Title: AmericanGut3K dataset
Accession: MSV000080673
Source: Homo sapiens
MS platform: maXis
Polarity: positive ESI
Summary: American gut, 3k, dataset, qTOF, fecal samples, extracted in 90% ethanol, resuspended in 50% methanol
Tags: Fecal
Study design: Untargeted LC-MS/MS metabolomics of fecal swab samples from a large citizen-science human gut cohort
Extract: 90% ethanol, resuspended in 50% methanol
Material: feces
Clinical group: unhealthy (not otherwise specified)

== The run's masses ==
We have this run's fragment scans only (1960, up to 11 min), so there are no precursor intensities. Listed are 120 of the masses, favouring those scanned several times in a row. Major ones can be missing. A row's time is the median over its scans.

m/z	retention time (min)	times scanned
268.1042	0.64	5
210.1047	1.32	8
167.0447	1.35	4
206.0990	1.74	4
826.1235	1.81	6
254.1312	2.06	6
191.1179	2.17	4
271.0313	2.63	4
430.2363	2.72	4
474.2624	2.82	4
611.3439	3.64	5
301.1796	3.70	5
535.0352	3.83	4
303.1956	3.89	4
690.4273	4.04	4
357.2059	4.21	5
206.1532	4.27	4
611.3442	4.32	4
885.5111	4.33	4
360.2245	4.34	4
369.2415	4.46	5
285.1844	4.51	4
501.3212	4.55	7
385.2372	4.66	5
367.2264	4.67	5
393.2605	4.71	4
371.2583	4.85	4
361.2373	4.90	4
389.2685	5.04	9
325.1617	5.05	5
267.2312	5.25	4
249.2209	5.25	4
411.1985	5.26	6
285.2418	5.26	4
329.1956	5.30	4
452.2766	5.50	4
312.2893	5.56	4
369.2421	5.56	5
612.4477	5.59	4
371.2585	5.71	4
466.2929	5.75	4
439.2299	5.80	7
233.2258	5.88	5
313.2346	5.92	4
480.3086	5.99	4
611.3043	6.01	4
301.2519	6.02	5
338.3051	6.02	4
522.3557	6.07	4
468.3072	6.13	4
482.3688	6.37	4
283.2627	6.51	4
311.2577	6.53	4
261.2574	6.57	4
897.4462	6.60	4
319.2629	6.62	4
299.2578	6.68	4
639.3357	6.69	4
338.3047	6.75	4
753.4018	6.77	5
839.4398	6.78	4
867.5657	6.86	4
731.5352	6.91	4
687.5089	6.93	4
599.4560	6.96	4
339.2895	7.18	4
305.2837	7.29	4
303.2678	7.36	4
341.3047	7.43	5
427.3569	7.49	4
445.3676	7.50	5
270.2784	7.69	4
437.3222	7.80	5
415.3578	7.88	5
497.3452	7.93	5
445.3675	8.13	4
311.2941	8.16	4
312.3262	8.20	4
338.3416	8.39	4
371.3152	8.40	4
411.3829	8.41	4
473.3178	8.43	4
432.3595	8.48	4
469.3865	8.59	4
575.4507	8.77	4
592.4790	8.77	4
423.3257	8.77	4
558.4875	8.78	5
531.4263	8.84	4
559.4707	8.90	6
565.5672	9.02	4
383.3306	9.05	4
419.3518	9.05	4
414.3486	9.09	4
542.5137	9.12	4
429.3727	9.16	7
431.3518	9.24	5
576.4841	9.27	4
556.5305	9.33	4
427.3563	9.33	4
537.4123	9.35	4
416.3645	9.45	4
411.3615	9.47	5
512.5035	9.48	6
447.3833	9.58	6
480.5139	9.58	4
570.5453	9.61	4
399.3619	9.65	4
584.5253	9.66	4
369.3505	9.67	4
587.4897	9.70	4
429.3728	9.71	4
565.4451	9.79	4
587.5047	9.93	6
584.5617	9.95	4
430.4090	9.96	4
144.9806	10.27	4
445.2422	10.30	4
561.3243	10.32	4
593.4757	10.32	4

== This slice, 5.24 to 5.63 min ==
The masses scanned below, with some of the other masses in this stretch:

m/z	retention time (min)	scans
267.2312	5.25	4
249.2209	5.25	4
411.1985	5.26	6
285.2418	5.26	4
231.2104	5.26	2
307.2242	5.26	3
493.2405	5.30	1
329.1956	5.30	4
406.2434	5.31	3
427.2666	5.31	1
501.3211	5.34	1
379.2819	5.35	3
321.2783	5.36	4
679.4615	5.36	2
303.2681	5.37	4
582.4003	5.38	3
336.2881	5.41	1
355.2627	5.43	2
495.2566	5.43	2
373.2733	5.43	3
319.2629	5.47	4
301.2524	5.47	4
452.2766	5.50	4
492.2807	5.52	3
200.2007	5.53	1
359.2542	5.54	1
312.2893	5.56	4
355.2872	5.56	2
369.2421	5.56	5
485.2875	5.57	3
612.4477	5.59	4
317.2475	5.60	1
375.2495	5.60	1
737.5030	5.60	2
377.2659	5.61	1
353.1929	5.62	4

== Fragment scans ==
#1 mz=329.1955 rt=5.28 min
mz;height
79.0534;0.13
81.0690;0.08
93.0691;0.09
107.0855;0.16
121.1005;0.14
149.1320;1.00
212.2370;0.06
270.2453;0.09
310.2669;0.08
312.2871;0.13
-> Ion C17H29O6+, likely [M+H]+ of C17H28O6; structure open. Estimated probability 0.83. Likely class: Carboxylic acids and derivatives.
Fragment ions: m/z 149.1320 C11H17+; m/z 121.1005 C9H13+; m/z 107.0855 C8H11+; m/z 93.0691 C7H9+; m/z 81.0690 C6H9+; m/z 79.0534 C6H7+

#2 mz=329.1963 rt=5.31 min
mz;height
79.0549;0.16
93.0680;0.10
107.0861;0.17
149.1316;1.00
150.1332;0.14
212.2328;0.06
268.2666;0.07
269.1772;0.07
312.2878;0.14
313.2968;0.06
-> The ion is C17H29O6+. A better scan would help confirm this. Estimated probability 0.93.
Fragment ions: m/z 149.1316 C11H17+; m/z 107.0861 C8H11+; m/z 79.0549 C6H7+

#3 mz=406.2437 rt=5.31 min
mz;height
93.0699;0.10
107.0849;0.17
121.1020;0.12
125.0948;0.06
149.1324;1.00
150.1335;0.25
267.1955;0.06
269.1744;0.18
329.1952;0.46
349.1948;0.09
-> Ion C19H36NO8+, likely [M+NH4]+ of C19H32O8; structure open. Estimated probability 0.95. Likely class: Carboxylic acids and derivatives.
Fragment ions: m/z 329.1952 C17H29O6+; m/z 269.1744 C15H25O4+; m/z 267.1955 C16H27O3+; m/z 149.1324 C11H17+; m/z 125.0948 C8H13O+; m/z 107.0849 C8H11+; m/z 93.0699 C7H9+

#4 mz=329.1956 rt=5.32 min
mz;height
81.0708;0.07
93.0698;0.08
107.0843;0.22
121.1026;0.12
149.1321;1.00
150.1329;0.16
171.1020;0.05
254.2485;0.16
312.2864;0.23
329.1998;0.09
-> The ion is C17H29O6+. A better scan would help confirm this. Estimated probability 0.92.
Fragment ions: m/z 171.1020 C9H15O3+; m/z 149.1321 C11H17+; m/z 107.0843 C8H11+; m/z 93.0698 C7H9+

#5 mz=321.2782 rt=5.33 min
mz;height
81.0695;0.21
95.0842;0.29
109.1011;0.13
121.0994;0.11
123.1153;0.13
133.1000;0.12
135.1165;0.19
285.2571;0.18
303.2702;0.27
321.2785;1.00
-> Tentatively the lipid FA 21:3 (C21H36O2, [M+H]+).

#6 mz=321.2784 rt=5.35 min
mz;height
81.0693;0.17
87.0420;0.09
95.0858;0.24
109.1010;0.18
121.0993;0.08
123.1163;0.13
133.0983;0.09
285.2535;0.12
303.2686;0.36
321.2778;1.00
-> The ion is C21H37O2+. Estimated probability 1.00.
Fragment ions: m/z 321.2778 C21H37O2+ precursor; m/z 303.2686 C21H35O+; m/z 123.1163 C9H15+; m/z 109.1010 C8H13+; m/z 95.0858 C7H11+; m/z 81.0693 C6H9+

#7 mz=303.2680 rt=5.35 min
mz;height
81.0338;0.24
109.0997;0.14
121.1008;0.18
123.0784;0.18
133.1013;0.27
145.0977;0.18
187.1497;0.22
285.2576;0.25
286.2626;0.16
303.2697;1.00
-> Neutral losses: H2O to 285.2576. Candidate ion formulas, none certain: C21H35O+ 0.85. If C21H35O+: assigned product ions: 285.2576 C21H33+, 133.1013 C10H13+, 121.1008 C9H13+, 81.0338 C5H5O+. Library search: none.

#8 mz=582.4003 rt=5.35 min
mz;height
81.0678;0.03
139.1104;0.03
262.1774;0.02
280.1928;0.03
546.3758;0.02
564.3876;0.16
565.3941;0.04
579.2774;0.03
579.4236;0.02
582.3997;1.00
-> Ion formula probably C32H56NO8+. Estimated probability 0.59.
Fragment ions: m/z 582.3997 C32H56NO8+ precursor; m/z 565.3941 C32H55NO7+•; m/z 564.3876 C32H54NO7+; m/z 546.3758 C32H52NO6+; m/z 139.1104 C9H15O+

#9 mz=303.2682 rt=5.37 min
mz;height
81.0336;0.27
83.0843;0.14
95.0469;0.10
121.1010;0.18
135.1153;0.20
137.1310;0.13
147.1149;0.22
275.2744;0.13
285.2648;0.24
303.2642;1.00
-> Fragments with one fitting formula: 121.1010 C9H13+, 83.0843 C6H11+, 81.0336 C5H5O+. No formula scored well. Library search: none.

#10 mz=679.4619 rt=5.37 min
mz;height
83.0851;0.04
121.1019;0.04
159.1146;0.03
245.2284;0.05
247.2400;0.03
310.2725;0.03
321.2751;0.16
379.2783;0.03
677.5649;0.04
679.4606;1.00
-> Fragments with one fitting formula: 83.0851 C6H11+. No formula scored well. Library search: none.

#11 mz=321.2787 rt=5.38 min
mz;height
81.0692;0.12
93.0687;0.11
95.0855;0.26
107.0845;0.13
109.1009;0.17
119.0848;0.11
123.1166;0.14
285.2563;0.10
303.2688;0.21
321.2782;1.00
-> Tentatively the lipid FA 21:3 (C21H36O2, [M+H]+). Estimated probability 0.56.
Fragment ions: m/z 321.2782 C21H37O2+ precursor; m/z 303.2688 C21H35O+; m/z 285.2563 C21H33+; m/z 123.1166 C9H15+; m/z 119.0848 C9H11+; m/z 109.1009 C8H13+; m/z 107.0845 C8H11+; m/z 95.0855 C7H11+; m/z 93.0687 C7H9+; m/z 81.0692 C6H9+

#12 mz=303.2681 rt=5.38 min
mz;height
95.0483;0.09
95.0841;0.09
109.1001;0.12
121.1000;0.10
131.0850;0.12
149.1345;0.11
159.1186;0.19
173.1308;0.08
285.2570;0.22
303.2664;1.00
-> The ion is C21H35O+.

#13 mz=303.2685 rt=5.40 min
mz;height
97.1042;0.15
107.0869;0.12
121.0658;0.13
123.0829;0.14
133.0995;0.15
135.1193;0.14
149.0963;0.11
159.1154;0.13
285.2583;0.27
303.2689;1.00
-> The ion is C21H35O+.

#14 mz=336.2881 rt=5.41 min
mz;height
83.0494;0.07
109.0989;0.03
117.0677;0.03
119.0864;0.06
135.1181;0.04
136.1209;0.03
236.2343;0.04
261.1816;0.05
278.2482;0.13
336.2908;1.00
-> Ion formula probably C21H38NO2+. A better scan would help confirm this.

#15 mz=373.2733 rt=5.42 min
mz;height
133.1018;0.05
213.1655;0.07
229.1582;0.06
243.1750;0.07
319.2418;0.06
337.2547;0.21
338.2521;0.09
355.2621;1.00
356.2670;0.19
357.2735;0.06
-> The ion is C24H37O3+. A better scan would help confirm this. Estimated probability 0.97.
Fragment ions: m/z 355.2621 C24H35O2+; m/z 319.2418 C24H31+; m/z 229.1582 C16H21O+

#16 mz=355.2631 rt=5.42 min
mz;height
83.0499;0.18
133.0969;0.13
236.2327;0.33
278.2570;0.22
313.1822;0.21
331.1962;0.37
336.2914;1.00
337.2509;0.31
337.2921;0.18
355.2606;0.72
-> Ion formula probably C24H35O2+. Some main peaks are unassigned, so the spectrum may be mixed.

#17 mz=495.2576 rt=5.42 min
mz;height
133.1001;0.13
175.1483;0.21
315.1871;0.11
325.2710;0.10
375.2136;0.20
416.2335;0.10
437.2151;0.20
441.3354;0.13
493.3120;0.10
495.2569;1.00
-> Ion formula probably C24H40NaO9+. A better scan would help confirm this.

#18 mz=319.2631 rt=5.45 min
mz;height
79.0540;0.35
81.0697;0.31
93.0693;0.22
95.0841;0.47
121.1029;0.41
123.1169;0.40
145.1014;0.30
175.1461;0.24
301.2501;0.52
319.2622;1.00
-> The ion is C21H35O2+.

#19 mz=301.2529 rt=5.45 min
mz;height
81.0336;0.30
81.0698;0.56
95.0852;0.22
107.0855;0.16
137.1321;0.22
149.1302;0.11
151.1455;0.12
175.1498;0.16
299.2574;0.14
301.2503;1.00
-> The ion is C21H33O+. Estimated probability 0.96.
Fragment ions: m/z 301.2503 C21H33O+ precursor; m/z 137.1321 C10H17+; m/z 107.0855 C8H11+; m/z 95.0852 C7H11+; m/z 81.0698 C6H9+; m/z 81.0336 C5H5O+

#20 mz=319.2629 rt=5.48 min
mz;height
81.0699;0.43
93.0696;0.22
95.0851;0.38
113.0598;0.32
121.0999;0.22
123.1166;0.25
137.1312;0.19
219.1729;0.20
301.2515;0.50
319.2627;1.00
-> The ion is C21H35O2+. Estimated probability 1.00.
Fragment ions: m/z 319.2627 C21H35O2+ precursor; m/z 301.2515 C21H33O+; m/z 219.1729 C15H23O+; m/z 137.1312 C10H17+; m/z 123.1166 C9H15+; m/z 121.0999 C9H13+; m/z 113.0598 C6H9O2+; m/z 95.0851 C7H11+; m/z 93.0696 C7H9+; m/z 81.0699 C6H9+

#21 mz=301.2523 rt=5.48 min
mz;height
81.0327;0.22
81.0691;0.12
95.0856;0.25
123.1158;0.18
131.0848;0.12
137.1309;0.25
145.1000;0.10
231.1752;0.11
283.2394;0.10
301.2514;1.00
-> The ion is C21H33O+. A better scan would help confirm this. Estimated probability 0.97.
Chance of each structure: Allylestrenol, C=CCC1(O)CCC2C3CCC4=CCCCC4C3CCC21C as [M+H]+: 0.44; Pregnanetriol, CC(O)C1(O)CCC2C3CCC4CC(O)CCC4(C)C3CCC21C as [M+H-2H2O]+: 0.04; CCC1(O)CCC2C3C=C(C)C4=CCCCC4C3CCC21C as [M+H]+: 0.03; not listed: 0.49
Fragment ions: m/z 301.2514 C21H33O+ precursor; m/z 283.2394 C21H31+; m/z 145.1000 C11H13+; m/z 137.1309 C10H17+; m/z 131.0848 C10H11+; m/z 123.1158 C9H15+; m/z 95.0856 C7H11+; m/z 81.0691 C6H9+; m/z 81.0327 C5H5O+

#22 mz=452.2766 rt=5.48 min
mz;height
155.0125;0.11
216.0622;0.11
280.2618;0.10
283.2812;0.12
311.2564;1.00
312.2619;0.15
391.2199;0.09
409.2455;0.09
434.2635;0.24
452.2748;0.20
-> Lipid: LPE 16:1 (C21H42NO7P, [M+H]+). The chain is known only by its carbons and double bonds.
Fragment ions: m/z 452.2748 C21H43NO7P+ precursor; m/z 434.2635 C21H41NO6P+; m/z 311.2564 C19H35O3+; m/z 280.2618 C18H34NO+; m/z 216.0622 C5H15NO6P+

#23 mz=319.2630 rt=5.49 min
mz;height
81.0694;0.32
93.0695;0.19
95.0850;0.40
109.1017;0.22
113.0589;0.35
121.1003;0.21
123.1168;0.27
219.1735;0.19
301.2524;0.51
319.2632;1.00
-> The ion is C21H35O2+. Estimated probability 1.00.
Fragment ions: m/z 319.2632 C21H35O2+ precursor; m/z 301.2524 C21H33O+; m/z 219.1735 C15H23O+; m/z 123.1168 C9H15+; m/z 121.1003 C9H13+; m/z 113.0589 C6H9O2+; m/z 109.1017 C8H13+; m/z 95.0850 C7H11+; m/z 93.0695 C7H9+; m/z 81.0694 C6H9+

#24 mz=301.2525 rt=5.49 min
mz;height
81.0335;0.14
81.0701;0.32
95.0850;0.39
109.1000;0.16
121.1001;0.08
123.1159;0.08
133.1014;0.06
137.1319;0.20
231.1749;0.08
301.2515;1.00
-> The ion is C21H33O+. Estimated probability 0.99.
Fragment ions: m/z 301.2515 C21H33O+ precursor; m/z 231.1749 C16H23O+; m/z 137.1319 C10H17+; m/z 133.1014 C10H13+; m/z 123.1159 C9H15+; m/z 121.1001 C9H13+; m/z 109.1000 C8H13+; m/z 95.0850 C7H11+; m/z 81.0701 C6H9+; m/z 81.0335 C5H5O+

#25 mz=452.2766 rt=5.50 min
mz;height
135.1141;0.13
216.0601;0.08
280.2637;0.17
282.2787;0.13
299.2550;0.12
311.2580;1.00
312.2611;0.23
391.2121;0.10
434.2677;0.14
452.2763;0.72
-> Fragments are those of a lysophosphatidylethanolamine. Mass fits LPE 16:1, C21H42NO7P, as [M+H]+.
Fragment ions: m/z 452.2763 C21H43NO7P+ precursor; m/z 434.2677 C21H41NO6P+; m/z 311.2580 C19H35O3+; m/z 299.2550 C18H35O3+; m/z 282.2787 C18H36NO+; m/z 280.2637 C18H34NO+

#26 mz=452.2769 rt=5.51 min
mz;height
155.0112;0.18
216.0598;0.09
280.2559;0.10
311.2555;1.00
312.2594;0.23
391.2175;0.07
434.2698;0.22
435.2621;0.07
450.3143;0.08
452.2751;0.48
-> [M+H]+ of LPE 16:1, C21H42NO7P (rule-based lipid annotation).
Fragment ions: m/z 452.2751 C21H43NO7P+ precursor; m/z 311.2555 C19H35O3+

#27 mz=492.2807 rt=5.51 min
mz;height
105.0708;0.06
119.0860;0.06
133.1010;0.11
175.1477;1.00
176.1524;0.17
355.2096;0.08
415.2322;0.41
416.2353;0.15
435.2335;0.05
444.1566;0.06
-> Ion C23H42NO10+, likely [M+NH4]+ of C23H38O10; structure open. Estimated probability 0.84. Likely class: Carboxylic acids and derivatives.
Chance of each structure for C23H38O10 [M+NH4]+: (4,6,7,9-tetraacetyloxy-5-propyldecan-2-yl) acetate, CCCC(C(CC(C)OC(C)=O)OC(C)=O)C(OC(C)=O)C(CC(C)OC(C)=O)OC(C)=O: 0.09; CCCC(CC(CC(CC(CC(C)OC(C)=O)OC(C)=O)OC(C)=O)OC(C)=O)OC(C)=O (in silico): 0.05; not listed: 0.86
Fragment ions: m/z 415.2322 C21H35O8+; m/z 355.2096 C19H31O6+; m/z 175.1477 C13H19+; m/z 133.1010 C10H13+; m/z 119.0860 C9H11+

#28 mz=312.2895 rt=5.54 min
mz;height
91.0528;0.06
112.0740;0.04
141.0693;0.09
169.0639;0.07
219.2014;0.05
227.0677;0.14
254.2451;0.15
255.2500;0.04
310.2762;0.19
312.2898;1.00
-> Ion formula probably C19H38NO2+.

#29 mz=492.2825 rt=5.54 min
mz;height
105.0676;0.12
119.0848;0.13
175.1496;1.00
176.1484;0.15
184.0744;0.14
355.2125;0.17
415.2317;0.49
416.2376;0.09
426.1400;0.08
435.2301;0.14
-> Ion formula probably C23H42NO10+. A better scan would help confirm this.

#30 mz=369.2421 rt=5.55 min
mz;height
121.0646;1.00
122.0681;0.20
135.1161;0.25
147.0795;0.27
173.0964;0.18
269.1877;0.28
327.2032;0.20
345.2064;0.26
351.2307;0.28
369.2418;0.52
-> Ion C24H33O3+, likely [M+H]+ of C24H32O3; structure open. Estimated probability 0.93. Likely class: Steroids and steroid derivatives.
Chance of each structure for C24H32O3 [M+H]+: CC(C=CC(=O)O)C1CCC2C3CCC4=CC(=O)C=CC4(C)C3CCC12C: 0.47; not listed: 0.53
Fragment ions: m/z 369.2418 C24H33O3+ precursor; m/z 351.2307 C24H31O2+; m/z 269.1877 C19H25O+; m/z 173.0964 C12H13O+; m/z 147.0795 C10H11O+; m/z 135.1161 C10H15+; m/z 121.0646 C8H9O+

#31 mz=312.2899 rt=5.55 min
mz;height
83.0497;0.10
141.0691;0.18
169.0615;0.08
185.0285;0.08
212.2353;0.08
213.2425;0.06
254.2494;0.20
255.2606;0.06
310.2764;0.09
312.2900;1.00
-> Ion formula probably C19H38NO2+. A better scan would help confirm this.

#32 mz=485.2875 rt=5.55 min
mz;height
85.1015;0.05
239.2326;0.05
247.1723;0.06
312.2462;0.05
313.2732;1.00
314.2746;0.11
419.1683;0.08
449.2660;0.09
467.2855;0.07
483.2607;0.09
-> Likely the lipid LPG 16:0 (C22H45O9P, [M+H]+). Estimated probability 0.75.
Fragment ions: m/z 449.2660 C22H42O7P+; m/z 313.2732 C19H37O3+; m/z 85.1015 C6H13+

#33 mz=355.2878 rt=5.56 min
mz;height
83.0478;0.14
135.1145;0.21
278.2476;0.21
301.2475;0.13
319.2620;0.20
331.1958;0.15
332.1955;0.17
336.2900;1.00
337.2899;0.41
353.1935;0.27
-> No formula scored well. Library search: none.

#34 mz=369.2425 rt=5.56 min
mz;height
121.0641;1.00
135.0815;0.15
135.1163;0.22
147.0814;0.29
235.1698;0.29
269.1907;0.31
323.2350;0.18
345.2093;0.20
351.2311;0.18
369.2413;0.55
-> Ion formula probably C24H33O3+. A better scan would help confirm this. Estimated probability 0.88.
Fragment ions: m/z 369.2413 C24H33O3+ precursor; m/z 351.2311 C24H31O2+; m/z 323.2350 C23H31O+; m/z 235.1698 C15H23O2+; m/z 135.1163 C10H15+; m/z 121.0641 C8H9O+

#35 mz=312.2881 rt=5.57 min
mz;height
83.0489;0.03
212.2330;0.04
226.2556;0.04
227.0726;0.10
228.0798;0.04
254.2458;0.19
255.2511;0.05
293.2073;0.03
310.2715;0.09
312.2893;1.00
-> Ion formula probably C19H38NO2+. A better scan would help confirm this.

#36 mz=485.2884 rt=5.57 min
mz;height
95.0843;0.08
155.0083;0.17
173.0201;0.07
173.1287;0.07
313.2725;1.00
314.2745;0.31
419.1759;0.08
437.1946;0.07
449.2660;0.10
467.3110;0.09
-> Likely the lipid LPG 16:0 (C22H45O9P, [M+H]+). Estimated probability 0.75.
Fragment ions: m/z 449.2660 C22H42O7P+; m/z 313.2725 C19H37O3+; m/z 173.0201 C3H10O6P+; m/z 95.0843 C7H11+

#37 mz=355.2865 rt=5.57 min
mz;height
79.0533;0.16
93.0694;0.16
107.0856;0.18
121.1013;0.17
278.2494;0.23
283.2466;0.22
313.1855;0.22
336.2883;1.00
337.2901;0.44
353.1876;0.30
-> Fragments with one fitting formula: 121.1013 C9H13+, 107.0856 C8H11+, 93.0694 C7H9+, 79.0533 C6H7+. No formula scored well. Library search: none.

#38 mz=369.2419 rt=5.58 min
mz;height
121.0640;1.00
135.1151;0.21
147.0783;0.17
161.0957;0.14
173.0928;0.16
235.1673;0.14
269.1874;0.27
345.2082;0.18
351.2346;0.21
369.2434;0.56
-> Ion formula probably C24H33O3+. A better scan would help confirm this. Estimated probability 0.84.
Fragment ions: m/z 369.2434 C24H33O3+ precursor; m/z 269.1874 C19H25O+; m/z 235.1673 C15H23O2+; m/z 161.0957 C11H13O+; m/z 121.0640 C8H9O+

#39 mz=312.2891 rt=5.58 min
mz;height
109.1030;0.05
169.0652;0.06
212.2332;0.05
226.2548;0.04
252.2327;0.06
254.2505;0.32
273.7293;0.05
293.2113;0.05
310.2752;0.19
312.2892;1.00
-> Ion formula probably C19H38NO2+.

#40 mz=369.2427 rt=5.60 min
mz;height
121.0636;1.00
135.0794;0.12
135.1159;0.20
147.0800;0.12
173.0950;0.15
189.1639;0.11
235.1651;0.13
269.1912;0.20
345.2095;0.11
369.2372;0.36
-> Ion C24H33O3+, likely [M+H]+ of C24H32O3; structure open. Estimated probability 0.94. Likely class: Steroids and steroid derivatives.
Chance of each structure for C24H32O3 [M+H]+: CC(C=CC(=O)O)C1CCC2C3CCC4=CC(=O)C=CC4(C)C3CCC12C: 0.47; not listed: 0.53
Fragment ions: m/z 369.2372 C24H33O3+ precursor; m/z 189.1639 C14H21+; m/z 173.0950 C12H13O+; m/z 147.0800 C10H11O+; m/z 135.1159 C10H15+; m/z 135.0794 C9H11O+; m/z 121.0636 C8H9O+

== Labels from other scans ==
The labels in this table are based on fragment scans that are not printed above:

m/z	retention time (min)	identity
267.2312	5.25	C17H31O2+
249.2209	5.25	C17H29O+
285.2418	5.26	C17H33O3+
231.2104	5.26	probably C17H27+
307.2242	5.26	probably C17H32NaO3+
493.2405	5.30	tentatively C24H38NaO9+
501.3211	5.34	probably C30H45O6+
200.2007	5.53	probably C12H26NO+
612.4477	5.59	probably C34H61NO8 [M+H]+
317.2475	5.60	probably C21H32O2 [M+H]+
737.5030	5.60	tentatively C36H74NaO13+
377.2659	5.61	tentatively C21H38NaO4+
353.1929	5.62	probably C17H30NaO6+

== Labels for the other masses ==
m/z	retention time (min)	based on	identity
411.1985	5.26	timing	probably [M+Na]+ of the molecule that gives 406.2434 (C19H32O8)
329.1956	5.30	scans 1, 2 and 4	probably C17H28O6 [M+H]+
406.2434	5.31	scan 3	probably C19H32O8 [M+NH4]+
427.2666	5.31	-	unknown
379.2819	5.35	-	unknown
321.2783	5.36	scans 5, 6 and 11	tentatively FA 21:3, C21H36O2 [M+H]+
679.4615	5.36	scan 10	unknown
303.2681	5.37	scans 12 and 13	probably C21H35O+
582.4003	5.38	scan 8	tentatively C32H56NO8+
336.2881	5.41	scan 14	tentatively C21H38NO2+
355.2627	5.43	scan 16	tentatively C24H35O2+ (the spectrum may be mixed)
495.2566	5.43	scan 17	tentatively C24H40NaO9+
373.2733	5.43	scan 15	probably C24H37O3+
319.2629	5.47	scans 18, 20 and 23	probably C21H35O2+
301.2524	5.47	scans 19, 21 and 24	C21H33O+
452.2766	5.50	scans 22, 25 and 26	LPE 16:1, C21H42NO7P [M+H]+
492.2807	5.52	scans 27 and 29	probably C23H38O10 [M+NH4]+
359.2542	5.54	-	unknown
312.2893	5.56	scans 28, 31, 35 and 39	tentatively C19H38NO2+
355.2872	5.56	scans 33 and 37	unknown
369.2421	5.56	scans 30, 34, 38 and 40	probably C24H32O3 [M+H]+
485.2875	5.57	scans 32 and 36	likely LPG 16:0, C22H45O9P [M+H]+
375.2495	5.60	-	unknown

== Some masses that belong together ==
- At 5.31 min, 2 masses probably come from one molecule, C19H32O8: 406.2434 [M+NH4]+ and 411.1985 [M+Na]+.